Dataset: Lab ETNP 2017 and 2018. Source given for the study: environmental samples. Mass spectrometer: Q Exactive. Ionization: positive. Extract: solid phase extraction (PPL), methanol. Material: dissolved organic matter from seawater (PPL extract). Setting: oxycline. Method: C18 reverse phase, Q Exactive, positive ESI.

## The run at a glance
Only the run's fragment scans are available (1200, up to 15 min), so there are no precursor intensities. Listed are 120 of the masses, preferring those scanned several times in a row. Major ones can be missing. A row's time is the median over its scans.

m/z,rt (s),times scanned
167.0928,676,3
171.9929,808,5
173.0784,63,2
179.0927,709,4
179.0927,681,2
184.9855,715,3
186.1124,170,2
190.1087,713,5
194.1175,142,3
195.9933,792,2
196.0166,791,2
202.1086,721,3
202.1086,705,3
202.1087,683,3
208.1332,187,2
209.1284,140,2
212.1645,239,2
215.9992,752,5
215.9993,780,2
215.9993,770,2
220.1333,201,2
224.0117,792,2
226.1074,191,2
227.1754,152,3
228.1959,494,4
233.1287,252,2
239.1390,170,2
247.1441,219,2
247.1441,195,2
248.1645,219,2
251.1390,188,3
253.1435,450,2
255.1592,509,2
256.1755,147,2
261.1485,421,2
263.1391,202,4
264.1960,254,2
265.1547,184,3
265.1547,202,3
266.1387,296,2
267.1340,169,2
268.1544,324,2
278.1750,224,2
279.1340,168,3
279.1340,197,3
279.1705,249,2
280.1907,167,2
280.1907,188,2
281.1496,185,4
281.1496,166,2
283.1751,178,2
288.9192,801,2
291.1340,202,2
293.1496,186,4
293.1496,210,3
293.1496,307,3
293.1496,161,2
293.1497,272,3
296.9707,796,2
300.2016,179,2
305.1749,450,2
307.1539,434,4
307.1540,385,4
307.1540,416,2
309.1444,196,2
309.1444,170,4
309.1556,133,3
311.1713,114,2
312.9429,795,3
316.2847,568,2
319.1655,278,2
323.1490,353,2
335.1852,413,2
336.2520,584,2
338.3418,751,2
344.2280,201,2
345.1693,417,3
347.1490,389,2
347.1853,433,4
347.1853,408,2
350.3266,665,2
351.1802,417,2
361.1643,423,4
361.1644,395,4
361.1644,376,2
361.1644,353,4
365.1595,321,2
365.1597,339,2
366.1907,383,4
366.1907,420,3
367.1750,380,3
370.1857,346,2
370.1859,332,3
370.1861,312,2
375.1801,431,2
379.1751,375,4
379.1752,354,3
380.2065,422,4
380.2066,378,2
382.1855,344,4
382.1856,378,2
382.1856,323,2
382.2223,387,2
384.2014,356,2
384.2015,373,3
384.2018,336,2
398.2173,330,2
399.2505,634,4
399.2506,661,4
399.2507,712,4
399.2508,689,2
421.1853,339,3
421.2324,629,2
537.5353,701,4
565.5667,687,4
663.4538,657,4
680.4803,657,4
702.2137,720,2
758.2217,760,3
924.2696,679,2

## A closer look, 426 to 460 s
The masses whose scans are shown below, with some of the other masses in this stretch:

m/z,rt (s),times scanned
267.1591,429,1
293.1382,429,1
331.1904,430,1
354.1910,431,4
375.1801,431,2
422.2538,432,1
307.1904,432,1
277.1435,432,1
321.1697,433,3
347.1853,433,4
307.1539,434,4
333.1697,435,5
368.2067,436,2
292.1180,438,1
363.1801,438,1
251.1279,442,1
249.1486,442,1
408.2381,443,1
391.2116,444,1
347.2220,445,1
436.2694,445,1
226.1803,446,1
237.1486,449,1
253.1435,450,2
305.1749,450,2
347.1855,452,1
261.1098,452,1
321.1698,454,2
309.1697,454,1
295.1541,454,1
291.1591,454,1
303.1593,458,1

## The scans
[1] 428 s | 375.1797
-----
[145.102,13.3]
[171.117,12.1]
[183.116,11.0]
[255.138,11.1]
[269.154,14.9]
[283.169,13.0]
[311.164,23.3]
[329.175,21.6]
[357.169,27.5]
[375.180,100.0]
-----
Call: Likely formula C21H26O6 ([M+H]+, ion C21H27O6+).
Annotated peaks: 375.180: precursor | 357.169: C21H25O5+ loss of H2O | 329.175: C20H25O4+ loss of CH2O2 | 311.164: C20H23O3+ loss of CH2O2 + H2O | 283.169: C19H23O2+ loss of C2H4O4 | 269.154: C18H21O2+ loss of C3H6O4 | 255.138: C17H19O2+ loss of C4H8O4 | 183.116: C14H15+ loss of C7H12O6 | 171.117: C13H15+ | 145.102: C11H13+

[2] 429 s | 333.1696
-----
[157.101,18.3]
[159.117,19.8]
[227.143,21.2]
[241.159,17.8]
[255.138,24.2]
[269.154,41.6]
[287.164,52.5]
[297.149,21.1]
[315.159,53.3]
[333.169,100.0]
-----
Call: Ion formula C19H25O5+; adduct and structure open.
Annotated peaks: 333.169: precursor | 315.159: C19H23O4+ loss of H2O | 297.149: C19H21O3+ loss of 2 H2O | 287.164: C18H23O3+ loss of CH2O2 | 269.154: C18H21O2+ loss of CH2O2 + H2O | 255.138: C17H19O2+ loss of C2H6O3 | 241.159: C17H21O+ loss of C2H4O4 | 227.143: C16H19O+ loss of C3H6O4 | 159.117: C12H15+ loss of C7H10O5 | 157.101: C12H13+ loss of C7H12O5

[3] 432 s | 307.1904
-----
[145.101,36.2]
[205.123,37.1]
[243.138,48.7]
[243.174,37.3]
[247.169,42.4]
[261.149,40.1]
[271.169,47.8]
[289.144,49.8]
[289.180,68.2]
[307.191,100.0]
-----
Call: Ion formula C18H27O4+; adduct and structure open.
Annotated peaks: 307.191: precursor | 289.180: C18H25O3+ loss of H2O | 271.169: C18H23O2+ loss of 2 H2O | 261.149: C16H21O3+ loss of C2H6O | 247.169: C16H23O2+ loss of C2H4O2 | 243.174: C17H23O+ loss of CH2O2 + H2O | 243.138: C16H19O2+ | 205.123: C13H17O2+ loss of C5H10O2 | 145.101: C11H13+ loss of C7H14O4

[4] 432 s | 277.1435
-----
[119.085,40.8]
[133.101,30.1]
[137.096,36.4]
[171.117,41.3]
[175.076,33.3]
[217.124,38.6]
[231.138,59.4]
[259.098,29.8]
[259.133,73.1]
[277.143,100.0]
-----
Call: Ion formula C16H21O4+; adduct and structure open.
Annotated peaks: 277.143: precursor | 259.133: C16H19O3+ loss of H2O | 231.138: C15H19O2+ loss of CH2O2 | 175.076: C11H11O2+ loss of C5H10O2 | 171.117: C13H15+ loss of C3H6O4 | 137.096: C9H13O+ loss of C7H8O3 | 133.101: C10H13+ loss of C6H8O4 | 119.085: C9H11+ loss of C7H10O4

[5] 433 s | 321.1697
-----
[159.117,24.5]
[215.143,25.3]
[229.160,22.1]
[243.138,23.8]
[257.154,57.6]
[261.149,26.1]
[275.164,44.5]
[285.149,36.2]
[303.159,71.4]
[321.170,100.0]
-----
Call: Likely formula C18H24O5 ([M+H]+, ion C18H25O5+).
Annotated peaks: 321.170: precursor | 303.159: C18H23O4+ loss of H2O | 285.149: C18H21O3+ loss of 2 H2O | 275.164: C17H23O3+ loss of CH2O2 | 261.149: C16H21O3+ loss of C2H4O2 | 257.154: C17H21O2+ loss of CH2O2 + H2O | 243.138: C16H19O2+ loss of C2H6O3 | 229.160: C16H21O+ loss of C2H4O4 | 215.143: C15H19O+ loss of C3H6O4 | 159.117: C12H15+ loss of C6H10O5

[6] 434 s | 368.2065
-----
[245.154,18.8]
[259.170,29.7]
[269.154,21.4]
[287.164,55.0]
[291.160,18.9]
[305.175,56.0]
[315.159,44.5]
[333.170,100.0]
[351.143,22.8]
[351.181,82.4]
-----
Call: Likely formula C19H26O6 ([M+NH4]+, ion C19H30NO6+).
Annotated peaks: 351.181: C19H27O6+ loss of NH3 | 333.170: C19H25O5+ loss of H2O + NH3 | 315.159: C19H23O4+ loss of 2 H2O + NH3 | 305.175: C18H25O4+ loss of CH5NO2 | 291.160: C17H23O4+ loss of C2H7NO2 | 287.164: C18H23O3+ | 269.154: C18H21O2+ | 259.170: C17H23O2+ loss of C2H7NO4 | 245.154: C16H21O2+ loss of C3H9NO4

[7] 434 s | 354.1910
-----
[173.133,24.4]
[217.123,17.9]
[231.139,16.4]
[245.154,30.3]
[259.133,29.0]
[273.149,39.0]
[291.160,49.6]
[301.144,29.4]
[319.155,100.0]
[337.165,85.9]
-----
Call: Likely formula C18H24O6 ([M+NH4]+, ion C18H28NO6+).
Annotated peaks: 337.165: C18H25O6+ loss of NH3 | 319.155: C18H23O5+ loss of H2O + NH3 | 301.144: C18H21O4+ loss of 2 H2O + NH3 | 291.160: C17H23O4+ loss of CH5NO2 | 273.149: C17H21O3+ | 259.133: C16H19O3+ | 245.154: C16H21O2+ loss of C2H7NO4 | 231.139: C15H19O2+ loss of C3H9NO4 | 217.123: C14H17O2+ loss of C4H11NO4 | 173.133: C13H17+ loss of C5H11NO6

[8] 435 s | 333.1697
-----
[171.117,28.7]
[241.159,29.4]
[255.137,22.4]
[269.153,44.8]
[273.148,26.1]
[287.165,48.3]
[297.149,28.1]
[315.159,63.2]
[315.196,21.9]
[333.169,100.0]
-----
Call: Ion formula C19H25O5+; adduct and structure open.
Annotated peaks: 333.169: precursor | 315.159: C19H23O4+ loss of H2O | 297.149: C19H21O3+ loss of 2 H2O | 287.165: C18H23O3+ loss of CH2O2 | 273.148: C17H21O3+ loss of C2H4O2 | 269.153: C18H21O2+ loss of CH2O2 + H2O | 255.137: C17H19O2+ loss of C2H6O3 | 241.159: C17H21O+ loss of C2H4O4 | 171.117: C13H15+ loss of C6H10O5

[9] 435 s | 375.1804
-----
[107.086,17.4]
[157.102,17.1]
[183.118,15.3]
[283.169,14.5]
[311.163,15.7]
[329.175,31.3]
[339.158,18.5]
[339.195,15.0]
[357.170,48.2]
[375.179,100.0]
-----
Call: Likely formula C21H26O6 ([M+H]+, ion C21H27O6+).
Annotated peaks: 375.179: precursor | 357.170: C21H25O5+ loss of H2O | 339.158: C21H23O4+ loss of 2 H2O | 329.175: C20H25O4+ loss of CH2O2 | 283.169: C19H23O2+ loss of C2H4O4 | 183.118: C14H15+ loss of C7H12O6 | 157.102: C12H13+ | 107.086: C8H11+

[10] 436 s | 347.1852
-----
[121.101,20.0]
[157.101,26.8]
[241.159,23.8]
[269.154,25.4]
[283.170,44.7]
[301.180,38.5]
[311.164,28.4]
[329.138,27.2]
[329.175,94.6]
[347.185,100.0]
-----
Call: Ion formula C20H27O5+; adduct and structure open.
Annotated peaks: 347.185: precursor | 329.175: C20H25O4+ loss of H2O | 311.164: C20H23O3+ loss of 2 H2O | 301.180: C19H25O3+ loss of CH2O2 | 283.170: C19H23O2+ loss of CH2O2 + H2O | 269.154: C18H21O2+ loss of C2H6O3 | 241.159: C17H21O+ loss of C3H6O4 | 157.101: C12H13+ loss of C8H14O5 | 121.101: C9H13+

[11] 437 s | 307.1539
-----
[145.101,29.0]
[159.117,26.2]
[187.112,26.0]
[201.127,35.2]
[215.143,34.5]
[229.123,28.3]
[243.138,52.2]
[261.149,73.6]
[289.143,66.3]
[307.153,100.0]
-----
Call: Likely formula C17H22O5 ([M+H]+, ion C17H23O5+).
Annotated peaks: 307.153: precursor | 289.143: C17H21O4+ loss of H2O | 261.149: C16H21O3+ loss of CH2O2 | 243.138: C16H19O2+ loss of CH2O2 + H2O | 229.123: C15H17O2+ loss of C2H6O3 | 215.143: C15H19O+ loss of C2H4O4 | 201.127: C14H17O+ loss of C3H6O4 | 187.112: C13H15O+ loss of C4H8O4 | 159.117: C12H15+ loss of C5H8O5 | 145.101: C11H13+ loss of C6H10O5

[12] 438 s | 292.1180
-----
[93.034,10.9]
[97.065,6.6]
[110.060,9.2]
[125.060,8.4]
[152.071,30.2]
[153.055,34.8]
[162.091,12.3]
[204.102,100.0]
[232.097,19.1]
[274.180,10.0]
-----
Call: Ion formula C15H18NO5+; adduct and structure open.
Annotated peaks: 232.097: C13H14NO3+ loss of C2H4O2 | 204.102: C12H14NO2+ loss of C3H4O3 | 162.091: C10H12NO+ loss of C5H6O4 | 153.055: C8H9O3+ loss of C7H9NO2 | 152.071: C8H10NO2+ loss of C7H8O3 | 125.060: C7H9O2+ loss of C8H9NO3 | 110.060: C6H8NO+ loss of C9H10O4 | 97.065: C6H9O+ loss of C9H9NO4 | 93.034: C6H5O+ loss of C9H13NO4

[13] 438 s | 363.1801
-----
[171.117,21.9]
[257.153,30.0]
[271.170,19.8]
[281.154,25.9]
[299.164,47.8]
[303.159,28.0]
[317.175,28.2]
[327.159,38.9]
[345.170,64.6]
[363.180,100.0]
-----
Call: Likely formula C20H26O6 ([M+H]+, ion C20H27O6+).
Annotated peaks: 363.180: precursor | 345.170: C20H25O5+ loss of H2O | 327.159: C20H23O4+ loss of 2 H2O | 317.175: C19H25O4+ loss of CH2O2 | 303.159: C18H23O4+ loss of C2H4O2 | 299.164: C19H23O3+ loss of CH2O2 + H2O | 281.154: C19H21O2+ | 271.170: C18H23O2+ loss of C2H4O4 | 257.153: C17H21O2+ loss of C3H6O4 | 171.117: C13H15+ loss of C7H12O6

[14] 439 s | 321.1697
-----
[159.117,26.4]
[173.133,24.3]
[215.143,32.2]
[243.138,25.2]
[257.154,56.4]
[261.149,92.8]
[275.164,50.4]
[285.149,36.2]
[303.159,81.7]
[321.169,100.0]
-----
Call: Likely formula C18H24O5 ([M+H]+, ion C18H25O5+).
Annotated peaks: 321.169: precursor | 303.159: C18H23O4+ loss of H2O | 285.149: C18H21O3+ loss of 2 H2O | 275.164: C17H23O3+ loss of CH2O2 | 261.149: C16H21O3+ loss of C2H4O2 | 257.154: C17H21O2+ loss of CH2O2 + H2O | 243.138: C16H19O2+ loss of C2H6O3 | 215.143: C15H19O+ loss of C3H6O4 | 173.133: C13H17+ loss of C5H8O5 | 159.117: C12H15+ loss of C6H10O5

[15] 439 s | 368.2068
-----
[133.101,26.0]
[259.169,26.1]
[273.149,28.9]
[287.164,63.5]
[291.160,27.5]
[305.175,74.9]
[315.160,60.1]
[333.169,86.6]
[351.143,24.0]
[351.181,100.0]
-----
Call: Likely formula C19H26O6 ([M+NH4]+, ion C19H30NO6+).
Annotated peaks: 351.181: C19H27O6+ loss of NH3 | 333.169: C19H25O5+ loss of H2O + NH3 | 305.175: C18H25O4+ loss of CH5NO2 | 291.160: C17H23O4+ loss of C2H7NO2 | 287.164: C18H23O3+ | 273.149: C17H21O3+ | 259.169: C17H23O2+ loss of C2H7NO4 | 133.101: C10H13+

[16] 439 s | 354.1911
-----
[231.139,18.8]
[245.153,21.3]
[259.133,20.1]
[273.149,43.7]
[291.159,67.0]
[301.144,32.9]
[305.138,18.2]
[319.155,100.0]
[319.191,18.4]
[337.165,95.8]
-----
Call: Likely formula C18H24O6 ([M+NH4]+, ion C18H28NO6+).
Annotated peaks: 337.165: C18H25O6+ loss of NH3 | 319.155: C18H23O5+ loss of H2O + NH3 | 305.138: C17H21O5+ | 301.144: C18H21O4+ loss of 2 H2O + NH3 | 291.159: C17H23O4+ loss of CH5NO2 | 273.149: C17H21O3+ | 259.133: C16H19O3+ | 245.153: C16H21O2+ loss of C2H7NO4 | 231.139: C15H19O2+ loss of C3H9NO4

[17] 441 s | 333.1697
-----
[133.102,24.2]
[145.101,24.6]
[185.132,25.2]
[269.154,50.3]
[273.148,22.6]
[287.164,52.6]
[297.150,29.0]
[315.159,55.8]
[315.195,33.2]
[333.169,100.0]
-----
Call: Ion formula C19H25O5+; adduct and structure open.
Annotated peaks: 333.169: precursor | 315.159: C19H23O4+ loss of H2O | 297.150: C19H21O3+ loss of 2 H2O | 287.164: C18H23O3+ loss of CH2O2 | 273.148: C17H21O3+ loss of C2H4O2 | 269.154: C18H21O2+ loss of CH2O2 + H2O | 185.132: C14H17+ loss of C5H8O5 | 145.101: C11H13+ loss of C8H12O5 | 133.102: C10H13+

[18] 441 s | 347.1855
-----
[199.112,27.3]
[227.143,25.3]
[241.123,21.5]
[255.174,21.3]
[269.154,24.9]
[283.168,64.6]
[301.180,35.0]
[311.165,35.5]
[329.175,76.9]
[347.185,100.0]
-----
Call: Ion formula C20H27O5+; adduct and structure open.
Annotated peaks: 347.185: precursor | 329.175: C20H25O4+ loss of H2O | 311.165: C20H23O3+ loss of 2 H2O | 301.180: C19H25O3+ loss of CH2O2 | 269.154: C18H21O2+ loss of C2H6O3 | 255.174: C18H23O+ loss of C2H4O4 | 241.123: C16H17O2+ loss of C4H10O3 | 227.143: C16H19O+ loss of C4H8O4 | 199.112: C14H15O+ loss of C6H12O4

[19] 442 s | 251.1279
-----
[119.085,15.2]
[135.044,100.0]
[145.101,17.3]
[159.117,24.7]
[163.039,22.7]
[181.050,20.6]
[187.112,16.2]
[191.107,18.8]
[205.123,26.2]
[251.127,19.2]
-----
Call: Likely formula C14H18O4 ([M+H]+, ion C14H19O4+).
Candidates for C14H18O4 [M+H]+, with the chance of each: 0.08 CCCCC=CC=CC1OC(=O)C2OC(=O)CC12 | 0.04 orobanchol ABC-rings, CC1(C)CCCC2=C1C1OC(=O)C(=CO)C1C2O | 0.88 not listed
Annotated peaks: 251.127: precursor | 205.123: C13H17O2+ loss of CH2O2 | 191.107: C12H15O2+ loss of C2H4O2 | 187.112: C13H15O+ loss of CH2O2 + H2O | 181.050: C9H9O4+ loss of C5H10 | 163.039: C9H7O3+ loss of C5H12O | 159.117: C12H15+ loss of C2H4O4 | 145.101: C11H13+ loss of C3H6O4 | 135.044: C8H7O2+ loss of C6H12O2 | 119.085: C9H11+ loss of C5H8O4

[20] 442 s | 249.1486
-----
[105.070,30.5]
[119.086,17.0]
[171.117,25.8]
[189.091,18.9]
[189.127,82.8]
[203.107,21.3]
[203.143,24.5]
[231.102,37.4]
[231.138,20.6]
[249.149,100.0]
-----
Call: Ion formula C15H21O3+; adduct and structure open.
Annotated peaks: 249.149: precursor | 231.138: C15H19O2+ loss of H2O | 203.143: C14H19O+ loss of CH2O2 | 203.107: C13H15O2+ loss of C2H6O | 189.127: C13H17O+ loss of C2H4O2 | 189.091: C12H13O2+ loss of C3H8O | 171.117: C13H15+ loss of C2H6O3 | 119.086: C9H11+ loss of C6H10O3 | 105.070: C8H9+ loss of C7H12O3

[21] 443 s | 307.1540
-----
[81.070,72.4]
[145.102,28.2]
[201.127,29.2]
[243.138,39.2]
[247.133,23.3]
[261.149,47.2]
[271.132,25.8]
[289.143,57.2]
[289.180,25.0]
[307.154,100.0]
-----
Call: Likely formula C17H22O5 ([M+H]+, ion C17H23O5+).
Annotated peaks: 307.154: precursor | 289.143: C17H21O4+ loss of H2O | 271.132: C17H19O3+ loss of 2 H2O | 261.149: C16H21O3+ loss of CH2O2 | 247.133: C15H19O3+ loss of C2H4O2 | 243.138: C16H19O2+ loss of CH2O2 + H2O | 201.127: C14H17O+ loss of C3H6O4 | 145.102: C11H13+ loss of C6H10O5 | 81.070: C6H9+

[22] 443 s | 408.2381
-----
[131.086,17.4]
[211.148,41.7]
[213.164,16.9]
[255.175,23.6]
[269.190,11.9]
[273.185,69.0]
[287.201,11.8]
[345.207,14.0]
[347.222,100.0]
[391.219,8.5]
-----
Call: Ion formula C22H34NO6+; adduct and structure open.
Annotated peaks: 347.222: C21H31O4+ loss of CH3NO2 | 345.207: C21H29O4+ loss of CH5NO2 | 287.201: C19H27O2+ loss of C3H7NO4 | 273.185: C18H25O2+ loss of C4H9NO4 | 269.190: C19H25O+ loss of C3H9NO5 | 255.175: C18H23O+ loss of C4H11NO5 | 213.164: C16H21+ loss of C6H13NO6 | 211.148: C16H19+ loss of C6H15NO6 | 131.086: C10H11+

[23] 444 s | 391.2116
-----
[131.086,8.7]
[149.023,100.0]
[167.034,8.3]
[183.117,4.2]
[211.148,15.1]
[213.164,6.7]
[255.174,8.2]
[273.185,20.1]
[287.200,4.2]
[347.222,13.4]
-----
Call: Ion formula C22H31O6+; adduct and structure open.
Annotated peaks: 347.222: C21H31O4+ loss of CO2 | 287.200: C19H27O2+ loss of C3H4O4 | 273.185: C18H25O2+ loss of C4H6O4 | 255.174: C18H23O+ loss of C4H8O5 | 213.164: C16H21+ loss of C6H10O6 | 211.148: C16H19+ loss of C6H12O6 | 183.117: C14H15+ | 167.034: C8H7O4+ | 149.023: C8H5O3+ | 131.086: C10H11+

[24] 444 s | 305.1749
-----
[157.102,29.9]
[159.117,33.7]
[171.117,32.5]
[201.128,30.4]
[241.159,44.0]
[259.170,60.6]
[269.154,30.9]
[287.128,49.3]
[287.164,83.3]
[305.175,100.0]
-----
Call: Ion formula C18H25O4+; adduct and structure open.
Annotated peaks: 305.175: precursor | 287.164: C18H23O3+ loss of H2O | 269.154: C18H21O2+ loss of 2 H2O | 259.170: C17H23O2+ loss of CH2O2 | 241.159: C17H21O+ loss of CH2O2 + H2O | 201.128: C14H17O+ loss of C4H8O3 | 171.117: C13H15+ loss of C5H10O4 | 159.117: C12H15+ loss of C6H10O4 | 157.102: C12H13+ loss of C6H12O4

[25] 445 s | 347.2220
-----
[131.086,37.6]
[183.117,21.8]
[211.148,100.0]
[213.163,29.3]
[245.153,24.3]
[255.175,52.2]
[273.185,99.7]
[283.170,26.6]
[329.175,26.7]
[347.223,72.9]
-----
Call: Ion formula C21H31O4+; adduct and structure open.
Annotated peaks: 347.223: precursor | 283.170: C19H23O2+ | 273.185: C18H25O2+ loss of C3H6O2 | 255.175: C18H23O+ loss of C3H8O3 | 245.153: C16H21O2+ loss of C5H10O2 | 213.163: C16H21+ loss of C5H10O4 | 211.148: C16H19+ loss of C5H12O4 | 183.117: C14H15+ loss of C7H16O4 | 131.086: C10H11+

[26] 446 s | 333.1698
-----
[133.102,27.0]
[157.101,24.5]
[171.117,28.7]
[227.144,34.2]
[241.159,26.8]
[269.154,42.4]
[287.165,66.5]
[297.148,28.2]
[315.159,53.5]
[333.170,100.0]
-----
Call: Ion formula C19H25O5+; adduct and structure open.
Annotated peaks: 333.170: precursor | 315.159: C19H23O4+ loss of H2O | 297.148: C19H21O3+ loss of 2 H2O | 287.165: C18H23O3+ loss of CH2O2 | 269.154: C18H21O2+ loss of CH2O2 + H2O | 241.159: C17H21O+ loss of C2H4O4 | 227.144: C16H19O+ loss of C3H6O4 | 171.117: C13H15+ loss of C6H10O5 | 157.101: C12H13+ loss of C7H12O5 | 133.102: C10H13+

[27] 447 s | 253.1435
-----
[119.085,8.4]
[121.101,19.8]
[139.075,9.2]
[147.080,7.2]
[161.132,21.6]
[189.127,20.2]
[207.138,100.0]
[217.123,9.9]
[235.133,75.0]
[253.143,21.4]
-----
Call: Level 3: related to the [M+H]+ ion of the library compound, CC(C(=O)O)=C1CCC2(C)CCC(O)C(C)C2C1=O, with -CH2 (-14.0157 Da). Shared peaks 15, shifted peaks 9. That gives C14H20O4 ([M+H]+). Likely change: one CH2 fewer (demethylated form or lower homolog). Treat the relationship as a lead only.
Annotated peaks: 253.143: precursor | 235.133: C14H19O3+ loss of H2O | 217.123: C14H17O2+ loss of 2 H2O | 207.138: C13H19O2+ loss of CH2O2 | 189.127: C13H17O+ loss of CH2O2 + H2O | 161.132: C12H17+ loss of C2H4O4 | 147.080: C10H11O+ loss of C4H10O3 | 121.101: C9H13+ loss of C5H8O4 | 119.085: C9H11+ loss of C5H10O4

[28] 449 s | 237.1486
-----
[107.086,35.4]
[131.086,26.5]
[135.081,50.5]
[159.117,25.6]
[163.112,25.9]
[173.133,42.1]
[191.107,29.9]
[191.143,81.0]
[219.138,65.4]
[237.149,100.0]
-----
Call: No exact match. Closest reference: Terrecyclic Acid, C=C1C(=O)CC2C3CCC(C(=O)O)C12CC3(C)C ([M+H]+ 249.1485), shifted by -12.0000 (-C). (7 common, 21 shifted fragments) Formula C14H20O3, [M+H]+. Treat the relationship as a lead only.
Annotated peaks: 237.149: precursor | 219.138: C14H19O2+ loss of H2O | 191.143: C13H19O+ loss of CH2O2 | 173.133: C13H17+ loss of CH2O2 + H2O | 163.112: C11H15O+ loss of C3H6O2 | 159.117: C12H15+ loss of C2H6O3 | 135.081: C9H11O+ loss of C5H10O2 | 131.086: C10H11+ loss of C4H10O3 | 107.086: C8H11+ loss of C6H10O3

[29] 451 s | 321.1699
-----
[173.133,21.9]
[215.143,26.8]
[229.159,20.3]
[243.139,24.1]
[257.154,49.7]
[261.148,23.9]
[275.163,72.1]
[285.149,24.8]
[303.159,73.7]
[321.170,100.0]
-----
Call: Likely formula C18H24O5 ([M+H]+, ion C18H25O5+).
Annotated peaks: 321.170: precursor | 303.159: C18H23O4+ loss of H2O | 285.149: C18H21O3+ loss of 2 H2O | 275.163: C17H23O3+ loss of CH2O2 | 261.148: C16H21O3+ loss of C2H4O2 | 257.154: C17H21O2+ loss of CH2O2 + H2O | 229.159: C16H21O+ loss of C2H4O4 | 215.143: C15H19O+ loss of C3H6O4 | 173.133: C13H17+ loss of C5H8O5

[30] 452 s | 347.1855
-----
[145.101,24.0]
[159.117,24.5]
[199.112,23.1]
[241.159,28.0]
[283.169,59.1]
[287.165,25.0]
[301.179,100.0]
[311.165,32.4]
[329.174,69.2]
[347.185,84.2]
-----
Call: Ion formula C20H27O5+; adduct and structure open.
Annotated peaks: 347.185: precursor | 329.174: C20H25O4+ loss of H2O | 311.165: C20H23O3+ loss of 2 H2O | 301.179: C19H25O3+ loss of CH2O2 | 287.165: C18H23O3+ loss of C2H4O2 | 283.169: C19H23O2+ loss of CH2O2 + H2O | 241.159: C17H21O+ loss of C3H6O4 | 199.112: C14H15O+ loss of C6H12O4 | 159.117: C12H15+ loss of C8H12O5 | 145.101: C11H13+

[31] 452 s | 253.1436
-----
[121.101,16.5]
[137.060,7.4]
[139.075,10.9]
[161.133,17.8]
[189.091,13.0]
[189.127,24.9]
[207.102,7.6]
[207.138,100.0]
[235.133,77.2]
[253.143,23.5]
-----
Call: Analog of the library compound (CC(C(=O)O)=C1CCC2(C)CCC(O)C(C)C2C1=O); mass difference -14.0157, -CH2. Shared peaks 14, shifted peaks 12. Ion C14H21O4+, neutral C14H20O4. Likely change: one CH2 fewer (demethylated form or lower homolog). Treat the relationship as a lead only.
Annotated peaks: 253.143: precursor | 235.133: C14H19O3+ loss of H2O | 207.138: C13H19O2+ loss of CH2O2 | 189.127: C13H17O+ loss of CH2O2 + H2O | 161.133: C12H17+ loss of C2H4O4 | 121.101: C9H13+ loss of C5H8O4

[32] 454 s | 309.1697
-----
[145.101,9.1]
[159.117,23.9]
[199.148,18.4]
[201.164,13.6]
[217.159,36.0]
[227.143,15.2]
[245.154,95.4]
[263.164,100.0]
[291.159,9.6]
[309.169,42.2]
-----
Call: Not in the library, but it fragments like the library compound (CC1C(=O)OC2C1CCC1(C)C(=O)C(=O)C(O)C(C)C21) offset by +28.0313 = +C2H4. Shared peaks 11, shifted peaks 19. Likely C17H24O5, observed as [M+H]+. The link is tentative.
Annotated peaks: 309.169: precursor | 291.159: C17H23O4+ loss of H2O | 263.164: C16H23O3+ loss of CH2O2 | 245.154: C16H21O2+ loss of CH2O2 + H2O | 227.143: C16H19O+ | 217.159: C15H21O+ loss of C2H4O4 | 199.148: C15H19+ loss of C2H6O5 | 159.117: C12H15+ loss of C5H10O5 | 145.101: C11H13+ loss of C6H12O5

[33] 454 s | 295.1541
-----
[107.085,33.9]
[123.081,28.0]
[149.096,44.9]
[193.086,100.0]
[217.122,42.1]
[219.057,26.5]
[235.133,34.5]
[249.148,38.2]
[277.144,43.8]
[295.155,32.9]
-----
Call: Ion formula C16H23O5+; adduct and structure open.
Annotated peaks: 295.155: precursor | 277.144: C16H21O4+ loss of H2O | 249.148: C15H21O3+ loss of CH2O2 | 235.133: C14H19O3+ loss of C2H4O2 | 217.122: C14H17O2+ loss of C2H6O3 | 193.086: C11H13O3+ loss of C5H10O2 | 149.096: C10H13O+ loss of C6H10O4 | 123.081: C8H11O+ loss of C8H12O4 | 107.085: C8H11+ loss of C8H12O5

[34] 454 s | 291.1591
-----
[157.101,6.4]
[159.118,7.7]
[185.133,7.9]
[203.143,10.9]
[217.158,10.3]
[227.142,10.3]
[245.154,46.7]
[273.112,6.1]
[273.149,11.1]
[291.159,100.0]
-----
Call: Elutes with scan 32, and the two masses fit one molecule, C17H24O5, as [M+H]+ there and [M+H-H2O]+ here. The ion is then C17H23O4+.
Annotated peaks: 291.159: precursor | 273.149: C17H21O3+ loss of H2O | 245.154: C16H21O2+ loss of CH2O2 | 227.142: C16H19O+ loss of CH2O2 + H2O | 217.158: C15H21O+ loss of C2H2O3 | 203.143: C14H19O+ loss of C3H4O3 | 185.133: C14H17+ loss of C3H6O4 | 159.118: C12H15+ loss of C5H8O4 | 157.101: C12H13+ loss of C5H10O4

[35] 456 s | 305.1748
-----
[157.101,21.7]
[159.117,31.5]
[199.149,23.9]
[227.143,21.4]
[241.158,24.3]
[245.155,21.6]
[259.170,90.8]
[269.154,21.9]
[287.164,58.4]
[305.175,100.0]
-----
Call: Ion formula C18H25O4+; adduct and structure open.
Annotated peaks: 305.175: precursor | 287.164: C18H23O3+ loss of H2O | 269.154: C18H21O2+ loss of 2 H2O | 259.170: C17H23O2+ loss of CH2O2 | 245.155: C16H21O2+ loss of C2H4O2 | 241.158: C17H21O+ loss of CH2O2 + H2O | 227.143: C16H19O+ loss of C2H6O3 | 199.149: C15H19+ loss of C3H6O4 | 159.117: C12H15+ loss of C6H10O4 | 157.101: C12H13+ loss of C6H12O4

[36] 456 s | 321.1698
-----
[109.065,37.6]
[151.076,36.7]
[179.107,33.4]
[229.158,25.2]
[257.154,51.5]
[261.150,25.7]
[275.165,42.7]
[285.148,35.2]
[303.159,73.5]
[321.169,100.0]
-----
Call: Likely formula C18H24O5 ([M+H]+, ion C18H25O5+).
Annotated peaks: 321.169: precursor | 303.159: C18H23O4+ loss of H2O | 285.148: C18H21O3+ loss of 2 H2O | 275.165: C17H23O3+ loss of CH2O2 | 257.154: C17H21O2+ loss of CH2O2 + H2O | 229.158: C16H21O+ loss of C2H4O4 | 179.107: C11H15O2+ loss of C7H10O3 | 151.076: C9H11O2+ loss of C9H14O3 | 109.065: C7H9O+

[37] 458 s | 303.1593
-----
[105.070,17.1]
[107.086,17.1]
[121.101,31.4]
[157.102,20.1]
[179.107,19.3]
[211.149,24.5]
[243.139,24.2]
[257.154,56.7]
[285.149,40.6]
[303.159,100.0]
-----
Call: Ion formula C18H23O4+; adduct and structure open.
Annotated peaks: 303.159: precursor | 285.149: C18H21O3+ loss of H2O | 257.154: C17H21O2+ loss of CH2O2 | 243.139: C16H19O2+ loss of C2H4O2 | 211.149: C16H19+ loss of C2H4O4 | 179.107: C11H15O2+ loss of C7H8O2 | 157.102: C12H13+ loss of C6H10O4 | 121.101: C9H13+ loss of C9H10O4 | 107.086: C8H11+ loss of C10H12O4 | 105.070: C8H9+ loss of C10H14O4

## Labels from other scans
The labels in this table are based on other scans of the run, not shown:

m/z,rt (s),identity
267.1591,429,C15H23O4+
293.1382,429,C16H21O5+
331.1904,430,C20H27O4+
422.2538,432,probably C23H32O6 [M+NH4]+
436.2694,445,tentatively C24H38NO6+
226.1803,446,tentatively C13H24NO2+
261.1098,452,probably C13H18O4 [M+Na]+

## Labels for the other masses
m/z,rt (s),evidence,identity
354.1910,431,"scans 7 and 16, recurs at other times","probably C18H24O6 [M+NH4]+ (perhaps background, or a peak's tail)"
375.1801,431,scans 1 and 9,probably C21H26O6 [M+H]+
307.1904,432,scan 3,C18H27O4+
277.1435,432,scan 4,C16H21O4+
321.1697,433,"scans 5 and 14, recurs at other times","probably C18H24O5 [M+H]+ (perhaps background, or a peak's tail)"
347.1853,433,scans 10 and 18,C20H27O5+
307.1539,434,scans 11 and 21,probably C17H22O5 [M+H]+
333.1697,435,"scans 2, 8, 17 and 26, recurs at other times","C19H25O5+ (perhaps background, or a peak's tail)"
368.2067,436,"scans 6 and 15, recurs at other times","probably C19H26O6 [M+NH4]+ (perhaps background, or a peak's tail)"
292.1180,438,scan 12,C15H18NO5+
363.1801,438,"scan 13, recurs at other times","probably C20H26O6 [M+H]+ (perhaps background, or a peak's tail)"
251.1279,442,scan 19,probably C14H18O4 [M+H]+
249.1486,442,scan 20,C15H21O3+
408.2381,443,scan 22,C22H34NO6+
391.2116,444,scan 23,C22H31O6+
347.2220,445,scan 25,C21H31O4+
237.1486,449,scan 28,probably C14H20O3 [M+H]+
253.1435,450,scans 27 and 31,probably C14H20O4 [M+H]+
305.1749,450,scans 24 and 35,C18H25O4+
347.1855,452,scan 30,C20H27O5+
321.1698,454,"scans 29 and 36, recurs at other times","probably C18H24O5 [M+H]+ (perhaps background, or a peak's tail)"
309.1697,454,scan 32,probably C17H24O5 [M+H]+
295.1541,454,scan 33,C16H23O5+
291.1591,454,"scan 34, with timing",probably [M+H-H2O]+ of the molecule that gives 309.1697 (C17H24O5)
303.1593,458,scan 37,C18H23O4+

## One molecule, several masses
- At 454 s, 2 masses probably come from one molecule, C17H24O5: 309.1697 [M+H]+ and 291.1591 [M+H-H2O]+.